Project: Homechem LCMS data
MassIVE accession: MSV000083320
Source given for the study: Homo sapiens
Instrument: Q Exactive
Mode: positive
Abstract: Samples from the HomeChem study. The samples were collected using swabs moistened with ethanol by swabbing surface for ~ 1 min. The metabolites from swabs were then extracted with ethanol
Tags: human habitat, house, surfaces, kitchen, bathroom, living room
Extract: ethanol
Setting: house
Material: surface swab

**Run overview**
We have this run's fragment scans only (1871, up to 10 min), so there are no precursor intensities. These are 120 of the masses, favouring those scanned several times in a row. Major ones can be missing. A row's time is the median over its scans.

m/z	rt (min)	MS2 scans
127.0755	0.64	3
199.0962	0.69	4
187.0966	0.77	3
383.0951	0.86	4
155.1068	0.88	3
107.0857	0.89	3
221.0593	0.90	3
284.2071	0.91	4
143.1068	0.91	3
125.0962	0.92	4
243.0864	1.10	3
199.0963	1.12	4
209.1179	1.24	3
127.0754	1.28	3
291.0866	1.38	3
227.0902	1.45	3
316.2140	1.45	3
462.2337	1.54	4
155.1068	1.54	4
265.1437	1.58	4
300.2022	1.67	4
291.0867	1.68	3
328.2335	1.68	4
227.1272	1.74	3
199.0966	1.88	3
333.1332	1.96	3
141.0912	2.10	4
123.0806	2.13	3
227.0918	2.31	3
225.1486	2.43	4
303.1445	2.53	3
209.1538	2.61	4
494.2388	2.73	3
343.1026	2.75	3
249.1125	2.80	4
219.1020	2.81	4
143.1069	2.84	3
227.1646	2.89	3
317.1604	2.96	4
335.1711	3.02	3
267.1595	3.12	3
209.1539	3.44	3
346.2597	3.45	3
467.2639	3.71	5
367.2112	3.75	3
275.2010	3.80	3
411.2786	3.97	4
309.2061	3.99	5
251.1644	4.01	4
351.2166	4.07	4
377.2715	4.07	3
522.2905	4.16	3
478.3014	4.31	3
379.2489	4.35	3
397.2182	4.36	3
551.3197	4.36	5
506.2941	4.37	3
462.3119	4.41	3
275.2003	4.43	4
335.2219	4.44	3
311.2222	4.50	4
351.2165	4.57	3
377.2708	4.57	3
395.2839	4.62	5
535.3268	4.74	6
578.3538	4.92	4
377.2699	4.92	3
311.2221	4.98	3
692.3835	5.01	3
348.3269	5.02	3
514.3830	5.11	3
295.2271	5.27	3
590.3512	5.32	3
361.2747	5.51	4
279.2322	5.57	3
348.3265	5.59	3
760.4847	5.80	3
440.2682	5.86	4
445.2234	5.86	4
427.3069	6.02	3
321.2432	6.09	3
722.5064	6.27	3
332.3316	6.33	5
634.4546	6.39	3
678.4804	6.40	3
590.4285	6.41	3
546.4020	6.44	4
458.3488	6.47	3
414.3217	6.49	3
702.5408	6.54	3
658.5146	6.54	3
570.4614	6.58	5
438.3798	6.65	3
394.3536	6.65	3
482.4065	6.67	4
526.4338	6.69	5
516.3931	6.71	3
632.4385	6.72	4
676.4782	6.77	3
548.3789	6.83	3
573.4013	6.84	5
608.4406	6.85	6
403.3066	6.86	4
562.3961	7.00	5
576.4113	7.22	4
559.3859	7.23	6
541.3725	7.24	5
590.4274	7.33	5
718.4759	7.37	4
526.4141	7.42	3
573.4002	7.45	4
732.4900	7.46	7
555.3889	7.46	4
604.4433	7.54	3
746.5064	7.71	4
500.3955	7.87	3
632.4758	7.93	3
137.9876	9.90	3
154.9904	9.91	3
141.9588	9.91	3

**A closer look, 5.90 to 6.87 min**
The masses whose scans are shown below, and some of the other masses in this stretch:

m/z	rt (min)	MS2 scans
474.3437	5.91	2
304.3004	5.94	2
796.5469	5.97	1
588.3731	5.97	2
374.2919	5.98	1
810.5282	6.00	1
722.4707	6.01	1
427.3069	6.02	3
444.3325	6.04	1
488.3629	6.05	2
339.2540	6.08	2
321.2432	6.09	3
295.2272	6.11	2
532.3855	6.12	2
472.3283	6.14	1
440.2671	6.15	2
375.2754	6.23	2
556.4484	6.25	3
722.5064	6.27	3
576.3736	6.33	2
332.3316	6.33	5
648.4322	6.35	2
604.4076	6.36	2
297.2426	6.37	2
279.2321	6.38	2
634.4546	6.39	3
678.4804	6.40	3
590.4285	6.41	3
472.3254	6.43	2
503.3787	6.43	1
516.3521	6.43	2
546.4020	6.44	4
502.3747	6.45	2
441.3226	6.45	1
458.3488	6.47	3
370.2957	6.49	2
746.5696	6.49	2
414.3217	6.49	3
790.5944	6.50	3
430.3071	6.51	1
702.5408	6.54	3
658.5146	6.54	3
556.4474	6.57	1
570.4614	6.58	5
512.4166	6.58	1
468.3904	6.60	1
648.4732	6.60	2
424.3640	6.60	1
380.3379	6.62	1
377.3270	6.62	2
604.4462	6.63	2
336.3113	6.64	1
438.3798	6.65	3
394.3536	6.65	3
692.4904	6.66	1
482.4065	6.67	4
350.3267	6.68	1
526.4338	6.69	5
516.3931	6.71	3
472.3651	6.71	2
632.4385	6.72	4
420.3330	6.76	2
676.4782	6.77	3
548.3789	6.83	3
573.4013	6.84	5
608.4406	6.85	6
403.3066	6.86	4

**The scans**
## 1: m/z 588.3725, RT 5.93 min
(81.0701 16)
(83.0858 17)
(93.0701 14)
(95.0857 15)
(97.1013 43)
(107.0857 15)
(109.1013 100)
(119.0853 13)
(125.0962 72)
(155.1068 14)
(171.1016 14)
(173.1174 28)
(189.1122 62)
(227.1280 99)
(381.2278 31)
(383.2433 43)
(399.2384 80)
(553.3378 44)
Best ion formula, uncertain: C30H54NO10+.
Assigned peaks:
  81.0701 C6H9+
  83.0858 C6H11+
  93.0701 C7H9+
  95.0857 C7H11+
  97.1013 C7H13+
  107.0857 C8H11+
  109.1013 C8H13+
  119.0853 C9H11+
  155.1068 C9H15O2+
  171.1016 C9H15O3+
  173.1174 C9H17O3+
  189.1122 C9H17O4+
  227.1280 C12H19O4+
  381.2278 C21H33O6+
  383.2433 C21H35O6+
  399.2384 C21H35O7+
  553.3378 C30H49O9+ (H2O + NH3 lost)

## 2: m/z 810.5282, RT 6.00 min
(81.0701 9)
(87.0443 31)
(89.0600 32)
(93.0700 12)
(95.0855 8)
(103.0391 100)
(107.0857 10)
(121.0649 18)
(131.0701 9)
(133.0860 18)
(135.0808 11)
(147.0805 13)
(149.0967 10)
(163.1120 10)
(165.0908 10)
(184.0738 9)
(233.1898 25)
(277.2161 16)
Fragments with one fitting formula: 163.1120 C11H15O+, 131.0701 C6H11O3+, 121.0649 C8H9O+, 107.0857 C8H11+, 103.0391 C4H7O3+, 95.0855 C7H11+, 93.0700 C7H9+, 89.0600 C4H9O2+, 87.0443 C4H7O2+, 81.0701 C6H9+. Commonly read as 89.0600 (polyethylene glycol unit), though other structures fit. No confident formula. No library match.

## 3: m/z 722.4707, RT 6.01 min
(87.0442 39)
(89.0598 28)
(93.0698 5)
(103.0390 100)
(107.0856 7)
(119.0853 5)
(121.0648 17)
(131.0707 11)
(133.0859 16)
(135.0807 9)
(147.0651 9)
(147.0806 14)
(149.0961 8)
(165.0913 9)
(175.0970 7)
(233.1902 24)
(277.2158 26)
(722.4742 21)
C36H68NO13+; most likely C36H64O13 as [M+NH4]+. No structure assigned. (p = 0.94).
Assigned peaks:
  87.0442 C4H7O2+
  89.0598 C4H9O2+
  93.0698 C7H9+
  103.0390 C4H7O3+
  107.0856 C8H11+
  119.0853 C9H11+
  121.0648 C8H9O+
  131.0707 C6H11O3+
  147.0651 C6H11O4+
  147.0806 C10H11O+
  165.0913 C10H13O2+
  175.0970 C8H15O4+
  233.1902 C16H25O+
  277.2158 C18H29O2+
  722.4742 precursor
Candidates for C36H64O13 [M+NH4]+, with the chance of each:
  CC(C)(C)CC(C)(C)c1ccc(OCCOCCOCCOCCOCCOCCOCCOCCOCCOCCOCC(=O)O)cc1: 49%
  CCCCCCCCc1ccc(OCCOCCOCCOCCOCCOCCOCCOCCOCCOCCOCC(=O)O)cc1: 27%
  something else: 24%

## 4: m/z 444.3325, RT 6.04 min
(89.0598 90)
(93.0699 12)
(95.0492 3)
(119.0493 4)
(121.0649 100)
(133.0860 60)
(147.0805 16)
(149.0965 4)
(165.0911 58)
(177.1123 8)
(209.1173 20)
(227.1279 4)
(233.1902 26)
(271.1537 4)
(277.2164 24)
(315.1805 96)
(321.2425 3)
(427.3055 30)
Likely CC(C)(C)CC(C)(C)c1ccc(OCCOCCOCCOCCOCCO)cc1 (C24H42O6, [M+NH4]+). (p = 0.76). Class: Benzene and substituted derivatives.
Assigned peaks:
  93.0699 C7H9+
  121.0649 C8H9O+
  147.0805 C10H11O+
  165.0911 C10H13O2+
  209.1173 C12H17O3+
  227.1279 C12H19O4+
  233.1902 C16H25O+
  315.1805 C16H27O6+
  427.3055 C24H43O6+ (NH3 lost)
Candidates for C24H42O6 [M+NH4]+, with the chance of each:
  CC(C)(C)CC(C)(C)c1ccc(OCCOCCOCCOCCOCCO)cc1: 76%
  something else: 24%

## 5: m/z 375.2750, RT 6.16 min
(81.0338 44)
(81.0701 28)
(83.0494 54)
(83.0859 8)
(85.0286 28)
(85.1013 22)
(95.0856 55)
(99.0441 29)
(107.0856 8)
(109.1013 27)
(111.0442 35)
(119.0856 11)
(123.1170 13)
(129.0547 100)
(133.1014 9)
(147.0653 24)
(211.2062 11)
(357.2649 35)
C20H39O6+; most likely C20H38O6 as [M+H]+. No structure assigned. (p = 0.80).
Assigned peaks:
  81.0338 C5H5O+
  81.0701 C6H9+
  83.0494 C5H7O+
  83.0859 C6H11+
  85.0286 C4H5O2+
  85.1013 C6H13+
  95.0856 C7H11+
  99.0441 C5H7O2+
  107.0856 C8H11+
  109.1013 C8H13+
  111.0442 C6H7O2+
  119.0856 C9H11+
  123.1170 C9H15+
  129.0547 C6H9O3+
  147.0653 C6H11O4+
  211.2062 C14H27O+
  357.2649 C20H37O5+ (H2O lost)
Candidates for C20H38O6 [M+H]+, with the chance of each:
  CCCCCCCCCCCCCC(=O)OCC(O)C1OCC(O)C1O: 16%
  CCCCCCCCCCCCCC(=O)OC(CO)C1OCC(O)C1O: 6%
  something else: 78%

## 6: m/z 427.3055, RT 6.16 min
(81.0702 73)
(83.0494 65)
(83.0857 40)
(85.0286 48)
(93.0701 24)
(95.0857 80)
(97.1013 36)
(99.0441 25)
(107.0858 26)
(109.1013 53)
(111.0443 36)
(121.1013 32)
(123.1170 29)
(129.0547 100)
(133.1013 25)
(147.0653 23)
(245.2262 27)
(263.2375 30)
Appears at about the same time as scan 4, and together they fit one molecule, C24H42O6, as [M+NH4]+ there and [M+H]+ here. The ion is then C24H43O6+.
Assigned peaks:
  81.0702 C6H9+
  83.0494 C5H7O+
  83.0857 C6H11+
  85.0286 C4H5O2+
  93.0701 C7H9+
  95.0857 C7H11+
  97.1013 C7H13+
  99.0441 C5H7O2+
  107.0858 C8H11+
  109.1013 C8H13+
  111.0443 C6H7O2+
  123.1170 C9H15+
  129.0547 C6H9O3+
  147.0653 C6H11O4+
  245.2262 C18H29+
  263.2375 C18H31O+
Candidates, with the chance of each:
  CCCCCC=CCC=CCCCCCCCC(=O)OC(CO)C1OCC(O)C1O as [M+H]+: 9%
  CCCCCCC(O)CC=CCCCCCCCC(=O)OC(CO)C1OCC(O)C1O as [M+H-H2O]+: 4%
  something else: 87%

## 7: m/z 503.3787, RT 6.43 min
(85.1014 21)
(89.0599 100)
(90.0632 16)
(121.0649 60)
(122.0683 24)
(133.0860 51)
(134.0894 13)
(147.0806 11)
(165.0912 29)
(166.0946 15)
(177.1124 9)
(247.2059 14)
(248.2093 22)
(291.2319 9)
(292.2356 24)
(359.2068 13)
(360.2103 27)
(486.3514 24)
C27H52NO7+; most likely C27H48O7 as [M+NH4]+. No structure assigned. The selected precursor is its M+1 isotope peak. (p = 0.92)

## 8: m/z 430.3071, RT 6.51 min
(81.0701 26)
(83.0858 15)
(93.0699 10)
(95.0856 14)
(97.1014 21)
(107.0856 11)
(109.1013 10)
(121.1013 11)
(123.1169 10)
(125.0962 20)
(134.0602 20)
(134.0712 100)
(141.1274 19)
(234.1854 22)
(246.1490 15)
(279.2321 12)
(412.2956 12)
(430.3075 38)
Level 4: C25H39N3O3 | [M+H]+.
Assigned peaks:
  81.0701 C6H9+
  83.0858 C6H11+
  93.0699 C7H9+
  95.0856 C7H11+
  97.1014 C7H13+
  107.0856 C8H11+
  109.1013 C8H13+
  123.1169 C9H15+
  134.0602 C8H8NO+
  134.0712 C7H8N3+
  141.1274 C9H17O+
  234.1854 C15H24NO+
  246.1490 C15H20NO2+
  279.2321 C18H31O2+
  412.2956 C25H38N3O2+ (H2O lost)
  430.3075 precursor

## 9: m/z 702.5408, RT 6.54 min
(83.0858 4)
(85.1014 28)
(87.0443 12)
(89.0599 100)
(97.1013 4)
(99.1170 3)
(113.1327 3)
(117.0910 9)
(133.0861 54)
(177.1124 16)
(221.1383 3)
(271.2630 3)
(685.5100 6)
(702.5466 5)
C35H76NO12+; most likely C35H72O12 as [M+NH4]+. No structure assigned. (p = 0.80).
Assigned peaks:
  83.0858 C6H11+
  85.1014 C6H13+
  87.0443 C4H7O2+
  89.0599 C4H9O2+
  97.1013 C7H13+
  117.0910 C6H13O2+
  177.1124 C8H17O4+
  685.5100 C35H73O12+ (NH3 lost)
Candidates for C35H72O12 [M+NH4]+, with the chance of each:
  CCCCCCCCCCCCCOCCOCCOCCOCCOCCOCCOCCOCCOCCOCCOCCO: 47%
  CC(C)CCCCCCCCCCOCCOCCOCCOCCOCCOCCOCCOCCOCCOCCOCCO: 4%
  something else: 49%

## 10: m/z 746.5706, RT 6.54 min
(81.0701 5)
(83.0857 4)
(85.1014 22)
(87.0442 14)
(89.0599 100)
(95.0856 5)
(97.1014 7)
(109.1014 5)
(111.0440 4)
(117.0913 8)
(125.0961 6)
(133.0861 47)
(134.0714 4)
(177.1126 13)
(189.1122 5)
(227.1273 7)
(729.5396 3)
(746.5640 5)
Fragments with one fitting formula: 117.0913 C6H13O2+, 97.1014 C7H13+, 95.0856 C7H11+, 89.0599 C4H9O2+, 87.0442 C4H7O2+, 85.1014 C6H13+. Commonly read as 89.0599 (polyethylene glycol unit), though other structures fit. No confident formula. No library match.

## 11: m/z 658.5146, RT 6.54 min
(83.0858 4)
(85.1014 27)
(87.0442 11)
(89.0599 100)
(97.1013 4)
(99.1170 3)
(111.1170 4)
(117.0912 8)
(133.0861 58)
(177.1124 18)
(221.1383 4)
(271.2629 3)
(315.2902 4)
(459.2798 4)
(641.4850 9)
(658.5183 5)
[M+NH4]+ of C33H68O11; a weak lead is C13-Alcohol-10-ethoxylate, CCCCCCCCCCCCCOCCOCCOCCOCCOCCOCCOCCOCCOCCOCCO or something close to it. (p = 0.52).
Assigned peaks:
  85.1014 C6H13+
  87.0442 C4H7O2+
  89.0599 C4H9O2+
  117.0912 C6H13O2+
  177.1124 C8H17O4+
  641.4850 C33H69O11+ (NH3 lost)
  658.5183 precursor
Candidates for C33H68O11 [M+NH4]+, with the chance of each:
  C13-Alcohol-10-ethoxylate, CCCCCCCCCCCCCOCCOCCOCCOCCOCCOCCOCCOCCOCCOCCO: 41%
  CC(C)CCCCCCCCCCOCCOCCOCCOCCOCCOCCOCCOCCOCCOCCO: 5%
  something else: 54%

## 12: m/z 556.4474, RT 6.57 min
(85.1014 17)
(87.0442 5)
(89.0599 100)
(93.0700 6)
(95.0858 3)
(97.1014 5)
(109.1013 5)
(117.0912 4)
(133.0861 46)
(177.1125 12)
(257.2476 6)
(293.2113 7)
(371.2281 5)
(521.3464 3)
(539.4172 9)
Fragments with one fitting formula: 93.0700 C7H9+, 89.0599 C4H9O2+, 87.0442 C4H7O2+, 85.1014 C6H13+. Commonly read as 89.0599 (polyethylene glycol unit), though other structures fit. No confident formula. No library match.

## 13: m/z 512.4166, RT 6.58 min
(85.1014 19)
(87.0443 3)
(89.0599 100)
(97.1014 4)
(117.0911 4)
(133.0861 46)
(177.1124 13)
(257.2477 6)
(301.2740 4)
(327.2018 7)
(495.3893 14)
Likely Dodecylheptaglycol, CCCCCCCCCCCCOCCOCCOCCOCCOCCOCCOCCO or a close isomer (C26H54O8, [M+NH4]+). (p = 0.70).
Assigned peaks:
  85.1014 C6H13+
  89.0599 C4H9O2+
  97.1014 C7H13+
  117.0911 C6H13O2+
  177.1124 C8H17O4+
  257.2477 C16H33O2+
  327.2018 C14H31O8+
  495.3893 C26H55O8+ (NH3 lost)

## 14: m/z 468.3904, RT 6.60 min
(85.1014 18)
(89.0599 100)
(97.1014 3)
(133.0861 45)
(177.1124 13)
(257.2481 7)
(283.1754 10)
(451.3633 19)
C24H54NO7+; most likely C24H50O7 as [M+NH4]+. No structure assigned. (p = 0.82). Class: Organooxygen compounds.
Assigned peaks:
  85.1014 C6H13+
  257.2481 C16H33O2+
  283.1754 C12H27O7+
  451.3633 C24H51O7+ (NH3 lost)
Candidates for C24H50O7 [M+NH4]+, with the chance of each:
  Hexaethylene glycol monododecyl ether, CCCCCCCCCCCCOCCOCCOCCOCCOCCOCCO: 38%
  CCCCCCCCCCC(C)OCCOCCOCCOCCOCCOCCO (in silico): 5%
  something else: 57%

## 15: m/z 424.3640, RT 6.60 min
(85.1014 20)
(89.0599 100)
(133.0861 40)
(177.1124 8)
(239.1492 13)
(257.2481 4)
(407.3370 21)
Likely Laureth-5, CCCCCCCCCCCCOCCOCCOCCOCCOCCO or a close isomer (C22H46O6, [M+NH4]+). (p = 0.82).
Assigned peaks:
  85.1014 C6H13+
  239.1492 C10H23O6+
  407.3370 C22H47O6+ (NH3 lost)

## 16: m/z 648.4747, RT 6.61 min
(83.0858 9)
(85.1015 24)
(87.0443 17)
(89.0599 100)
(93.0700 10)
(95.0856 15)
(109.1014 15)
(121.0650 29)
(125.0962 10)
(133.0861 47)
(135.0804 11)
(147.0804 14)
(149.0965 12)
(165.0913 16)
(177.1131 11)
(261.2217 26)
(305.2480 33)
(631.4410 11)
Fragments with one fitting formula: 165.0913 C10H13O2+, 121.0650 C8H9O+, 109.1014 C8H13+, 95.0856 C7H11+, 93.0700 C7H9+, 89.0599 C4H9O2+, 87.0443 C4H7O2+, 85.1015 C6H13+, 83.0858 C6H11+. Commonly read as 89.0599 (polyethylene glycol unit), though other structures fit. No confident formula. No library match.

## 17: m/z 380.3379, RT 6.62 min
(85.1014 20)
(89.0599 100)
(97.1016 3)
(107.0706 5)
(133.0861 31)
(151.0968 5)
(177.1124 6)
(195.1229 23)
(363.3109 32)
Likely 3,6,9,12-Tetraoxatetracosan-1-ol, CCCCCCCCCCCCOCCOCCOCCOCCO or a close isomer (C20H42O5, [M+NH4]+). (p = 0.83).
Assigned peaks:
  85.1014 C6H13+
  107.0706 C4H11O3+
  151.0968 C6H15O4+
  195.1229 C8H19O5+
  363.3109 C20H43O5+ (NH3 lost)

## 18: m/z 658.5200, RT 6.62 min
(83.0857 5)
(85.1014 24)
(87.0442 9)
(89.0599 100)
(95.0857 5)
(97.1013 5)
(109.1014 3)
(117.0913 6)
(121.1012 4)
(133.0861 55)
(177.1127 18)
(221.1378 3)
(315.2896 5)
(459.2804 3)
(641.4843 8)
Fragments with one fitting formula: 117.0913 C6H13O2+, 97.1013 C7H13+, 89.0599 C4H9O2+, 87.0442 C4H7O2+, 85.1014 C6H13+. Commonly read as 89.0599 (polyethylene glycol unit), though other structures fit. No confident formula. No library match.

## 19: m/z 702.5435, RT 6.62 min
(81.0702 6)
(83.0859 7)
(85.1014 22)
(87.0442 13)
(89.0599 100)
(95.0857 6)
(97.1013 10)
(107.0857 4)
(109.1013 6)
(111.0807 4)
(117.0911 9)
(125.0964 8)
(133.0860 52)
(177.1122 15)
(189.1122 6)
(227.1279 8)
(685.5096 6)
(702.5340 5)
Fragments with one fitting formula: 117.0911 C6H13O2+, 109.1013 C8H13+, 97.1013 C7H13+, 95.0857 C7H11+, 89.0599 C4H9O2+, 87.0442 C4H7O2+, 85.1014 C6H13+, 83.0859 C6H11+, 81.0702 C6H9+. Commonly read as 89.0599 (polyethylene glycol unit), though other structures fit. No confident formula. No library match.

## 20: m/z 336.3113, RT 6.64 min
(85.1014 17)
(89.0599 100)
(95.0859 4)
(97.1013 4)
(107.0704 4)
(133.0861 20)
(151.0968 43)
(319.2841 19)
Likely Triethylene Glycol Monododecyl Ether, CCCCCCCCCCCCOCCOCCOCCO or a close isomer (C18H38O4, [M+NH4]+). (p = 0.72).
Assigned peaks:
  85.1014 C6H13+
  107.0704 C4H11O3+
  151.0968 C6H15O4+
  319.2841 C18H39O4+ (NH3 lost)

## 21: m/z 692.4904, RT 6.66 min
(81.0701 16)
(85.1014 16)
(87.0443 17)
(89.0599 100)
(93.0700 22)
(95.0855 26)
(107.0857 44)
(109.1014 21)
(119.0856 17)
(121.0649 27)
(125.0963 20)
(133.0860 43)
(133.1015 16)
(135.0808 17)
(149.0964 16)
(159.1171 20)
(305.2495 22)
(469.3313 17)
Fragments with one fitting formula: 159.1171 C12H15+, 121.0649 C8H9O+, 119.0856 C9H11+, 109.1014 C8H13+, 107.0857 C8H11+, 95.0855 C7H11+, 93.0700 C7H9+, 89.0599 C4H9O2+, 87.0443 C4H7O2+, 85.1014 C6H13+, 81.0701 C6H9+. Commonly read as 89.0599 (polyethylene glycol unit), though other structures fit. No confident formula. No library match.

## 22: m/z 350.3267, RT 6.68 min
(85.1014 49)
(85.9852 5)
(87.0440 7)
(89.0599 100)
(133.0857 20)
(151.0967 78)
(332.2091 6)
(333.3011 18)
[M+NH4]+ of C19H40O4; a weak lead is 2-[2-(2-tridecoxyethoxy)ethoxy]ethanol, CCCCCCCCCCCCCOCCOCCOCCO or something close to it. (p = 0.56).
Assigned peaks:
  85.1014 C6H13+
  87.0440 C4H7O2+
  151.0967 C6H15O4+
  333.3011 C19H41O4+ (NH3 lost)

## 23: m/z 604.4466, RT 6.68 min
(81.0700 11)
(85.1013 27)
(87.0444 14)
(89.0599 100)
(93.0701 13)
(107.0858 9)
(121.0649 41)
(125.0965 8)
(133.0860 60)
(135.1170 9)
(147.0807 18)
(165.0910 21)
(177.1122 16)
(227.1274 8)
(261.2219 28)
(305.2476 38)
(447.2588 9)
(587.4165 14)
Fragments with one fitting formula: 135.1170 C10H15+, 121.0649 C8H9O+, 107.0858 C8H11+, 93.0701 C7H9+, 89.0599 C4H9O2+, 87.0444 C4H7O2+, 85.1013 C6H13+, 81.0700 C6H9+. Commonly read as 89.0599 (polyethylene glycol unit), though other structures fit. No confident formula. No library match.

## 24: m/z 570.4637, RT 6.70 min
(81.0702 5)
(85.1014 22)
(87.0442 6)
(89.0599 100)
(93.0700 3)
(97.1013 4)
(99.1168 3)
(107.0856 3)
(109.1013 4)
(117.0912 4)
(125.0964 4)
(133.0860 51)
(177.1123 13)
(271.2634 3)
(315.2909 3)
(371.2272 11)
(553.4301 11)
Fragments with one fitting formula: 89.0599 C4H9O2+, 87.0442 C4H7O2+, 85.1014 C6H13+, 81.0702 C6H9+. Commonly read as 89.0599 (polyethylene glycol unit), though other structures fit. No confident formula. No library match.

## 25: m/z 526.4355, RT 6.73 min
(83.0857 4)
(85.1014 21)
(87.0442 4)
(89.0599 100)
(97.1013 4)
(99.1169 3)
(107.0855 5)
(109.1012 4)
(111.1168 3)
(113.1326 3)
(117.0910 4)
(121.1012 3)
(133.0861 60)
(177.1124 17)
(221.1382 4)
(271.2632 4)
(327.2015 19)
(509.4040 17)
Fragments with one fitting formula: 89.0599 C4H9O2+, 85.1014 C6H13+. Commonly read as 89.0599 (polyethylene glycol unit), though other structures fit. No confident formula. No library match.

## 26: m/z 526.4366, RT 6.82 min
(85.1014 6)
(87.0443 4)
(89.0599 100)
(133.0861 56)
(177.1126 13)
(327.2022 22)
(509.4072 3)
Fragments with one fitting formula: 89.0599 C4H9O2+, 85.1014 C6H13+. Commonly read as 89.0599 (polyethylene glycol unit), though other structures fit. No confident formula. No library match.

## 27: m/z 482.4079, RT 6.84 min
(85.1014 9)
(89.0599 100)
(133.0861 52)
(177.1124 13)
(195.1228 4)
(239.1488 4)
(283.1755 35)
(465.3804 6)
C25H56NO7+; most likely C25H52O7 as [M+NH4]+. No structure assigned. (p = 0.87).
Assigned peaks:
  85.1014 C6H13+
  283.1755 C12H27O7+
  465.3804 C25H53O7+ (NH3 lost)
Candidates for C25H52O7 [M+NH4]+, with the chance of each:
  CCCCCCCCCCCCCOCCOCCOCCOCCOCCOCCO: 27%
  CCCCCCCCCCCC(C)OCCOCCOCCOCCOCCOCCO (in silico): 8%
  something else: 65%

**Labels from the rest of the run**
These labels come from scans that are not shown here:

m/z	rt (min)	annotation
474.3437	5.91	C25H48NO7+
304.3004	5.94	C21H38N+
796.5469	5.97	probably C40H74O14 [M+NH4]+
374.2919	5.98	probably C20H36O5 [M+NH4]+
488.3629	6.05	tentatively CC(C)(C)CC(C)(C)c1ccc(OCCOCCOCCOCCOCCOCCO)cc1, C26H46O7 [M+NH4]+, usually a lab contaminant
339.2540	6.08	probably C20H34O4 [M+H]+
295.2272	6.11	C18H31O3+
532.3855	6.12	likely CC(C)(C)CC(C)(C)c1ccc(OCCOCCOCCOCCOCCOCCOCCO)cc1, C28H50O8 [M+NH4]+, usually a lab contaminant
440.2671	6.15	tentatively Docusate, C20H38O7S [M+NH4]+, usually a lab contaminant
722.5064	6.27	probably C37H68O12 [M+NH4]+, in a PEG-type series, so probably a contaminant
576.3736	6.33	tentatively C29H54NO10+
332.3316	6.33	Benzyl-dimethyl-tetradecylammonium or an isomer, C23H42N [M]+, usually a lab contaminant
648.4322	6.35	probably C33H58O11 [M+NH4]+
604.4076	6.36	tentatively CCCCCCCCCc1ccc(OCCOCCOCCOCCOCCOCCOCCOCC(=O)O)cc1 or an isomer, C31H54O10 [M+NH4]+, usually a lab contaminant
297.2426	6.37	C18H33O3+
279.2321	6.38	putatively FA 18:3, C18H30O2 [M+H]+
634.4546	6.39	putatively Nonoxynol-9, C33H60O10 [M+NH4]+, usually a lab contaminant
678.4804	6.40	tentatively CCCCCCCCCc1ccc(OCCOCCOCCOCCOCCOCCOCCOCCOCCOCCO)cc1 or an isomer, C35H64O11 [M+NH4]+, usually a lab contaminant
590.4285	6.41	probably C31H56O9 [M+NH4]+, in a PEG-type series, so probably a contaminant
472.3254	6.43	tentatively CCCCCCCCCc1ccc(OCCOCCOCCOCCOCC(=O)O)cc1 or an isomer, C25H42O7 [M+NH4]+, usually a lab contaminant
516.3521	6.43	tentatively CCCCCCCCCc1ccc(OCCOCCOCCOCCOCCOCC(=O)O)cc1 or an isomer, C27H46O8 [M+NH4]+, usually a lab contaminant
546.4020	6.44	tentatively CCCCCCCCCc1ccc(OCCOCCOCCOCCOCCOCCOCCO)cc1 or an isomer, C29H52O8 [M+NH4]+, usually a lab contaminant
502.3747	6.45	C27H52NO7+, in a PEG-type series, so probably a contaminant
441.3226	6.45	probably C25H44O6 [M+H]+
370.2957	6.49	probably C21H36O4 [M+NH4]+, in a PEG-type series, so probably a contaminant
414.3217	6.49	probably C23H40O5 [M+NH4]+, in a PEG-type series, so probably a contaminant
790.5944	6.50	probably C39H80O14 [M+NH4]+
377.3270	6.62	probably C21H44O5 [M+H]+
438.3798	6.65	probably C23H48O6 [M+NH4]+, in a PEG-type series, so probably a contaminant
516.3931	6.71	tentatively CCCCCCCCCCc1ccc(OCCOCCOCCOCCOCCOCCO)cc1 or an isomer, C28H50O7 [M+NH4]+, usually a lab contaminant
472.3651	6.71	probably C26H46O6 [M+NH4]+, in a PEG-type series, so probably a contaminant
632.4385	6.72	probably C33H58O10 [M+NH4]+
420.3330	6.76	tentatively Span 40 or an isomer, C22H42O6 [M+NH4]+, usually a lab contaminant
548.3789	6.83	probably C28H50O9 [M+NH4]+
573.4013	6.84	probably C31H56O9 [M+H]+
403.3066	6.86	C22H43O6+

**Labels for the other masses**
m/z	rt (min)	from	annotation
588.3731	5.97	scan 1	tentatively C30H54NO10+
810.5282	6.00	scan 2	unknown
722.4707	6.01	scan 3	probably C36H64O13 [M+NH4]+
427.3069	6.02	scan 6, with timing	probably [M+H]+ of the molecule that gives 444.3325 (likely CC(C)(C)CC(C)(C)c1ccc(OCCOCCOCCOCCOCCO)cc1), usually a lab contaminant
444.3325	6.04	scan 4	likely CC(C)(C)CC(C)(C)c1ccc(OCCOCCOCCOCCOCCO)cc1, C24H42O6 [M+NH4]+, usually a lab contaminant
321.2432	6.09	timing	probably [M+H-H2O]+ of the molecule that gives 339.2540 (C20H34O4)
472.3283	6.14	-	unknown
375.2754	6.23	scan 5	probably C20H38O6 [M+H]+
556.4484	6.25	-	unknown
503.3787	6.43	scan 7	perhaps an isotope peak of C27H52NO7+
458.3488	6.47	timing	probably [M+NH4]+ of the molecule that gives 441.3226 (C25H44O6)
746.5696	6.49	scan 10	unknown
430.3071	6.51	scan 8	probably C25H39N3O3 [M+H]+
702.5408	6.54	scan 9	probably C35H72O12 [M+NH4]+
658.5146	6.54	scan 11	tentatively C13-Alcohol-10-ethoxylate or an isomer, C33H68O11 [M+NH4]+, usually a lab contaminant
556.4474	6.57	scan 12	unknown
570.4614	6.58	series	probably an ethoxylated polymer, one of a series 44.026 Da apart in neutral mass
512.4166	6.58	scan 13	likely Dodecylheptaglycol or an isomer, C26H54O8 [M+NH4]+, usually a lab contaminant
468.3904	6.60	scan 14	probably C24H50O7 [M+NH4]+, in a PEG-type series, so probably a contaminant
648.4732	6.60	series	probably an ethoxylated polymer, one of a series 44.026 Da apart in neutral mass
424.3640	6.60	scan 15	likely Laureth-5 or an isomer, C22H46O6 [M+NH4]+, usually a lab contaminant
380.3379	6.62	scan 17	likely 3,6,9,12-Tetraoxatetracosan-1-ol or an isomer, C20H42O5 [M+NH4]+, usually a lab contaminant
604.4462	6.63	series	probably an ethoxylated polymer, one of a series 44.026 Da apart in neutral mass
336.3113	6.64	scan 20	likely Triethylene Glycol Monododecyl Ether or an isomer, C18H38O4 [M+NH4]+, usually a lab contaminant
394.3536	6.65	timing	probably [M+NH4]+ of the molecule that gives 377.3270 (C21H44O5)
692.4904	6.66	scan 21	unknown
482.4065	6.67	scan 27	probably C25H52O7 [M+NH4]+, in a PEG-type series, so probably a contaminant
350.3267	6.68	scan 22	tentatively 2-[2-(2-tridecoxyethoxy)ethoxy]ethanol or an isomer, C19H40O4 [M+NH4]+, usually a lab contaminant
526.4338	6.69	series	probably an ethoxylated polymer, one of a series 44.026 Da apart in neutral mass
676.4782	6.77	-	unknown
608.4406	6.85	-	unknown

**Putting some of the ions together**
- At 6.04 min, 2 masses probably come from one molecule, likely CC(C)(C)CC(C)(C)c1ccc(OCCOCCOCCOCCOCCO)cc1 (C24H42O6), usually a lab contaminant: 444.3325 [M+NH4]+ and 427.3069 [M+H]+.
- At 6.08 min, 2 masses probably come from one molecule, C20H34O4: 339.2540 [M+H]+ and 321.2432 [M+H-H2O]+.
- At 6.45 min, 2 masses probably come from one molecule, C25H44O6: 441.3226 [M+H]+ and 458.3488 [M+NH4]+.
- At 6.62 min, 2 masses probably come from one molecule, C21H44O5: 377.3270 [M+H]+ and 394.3536 [M+NH4]+.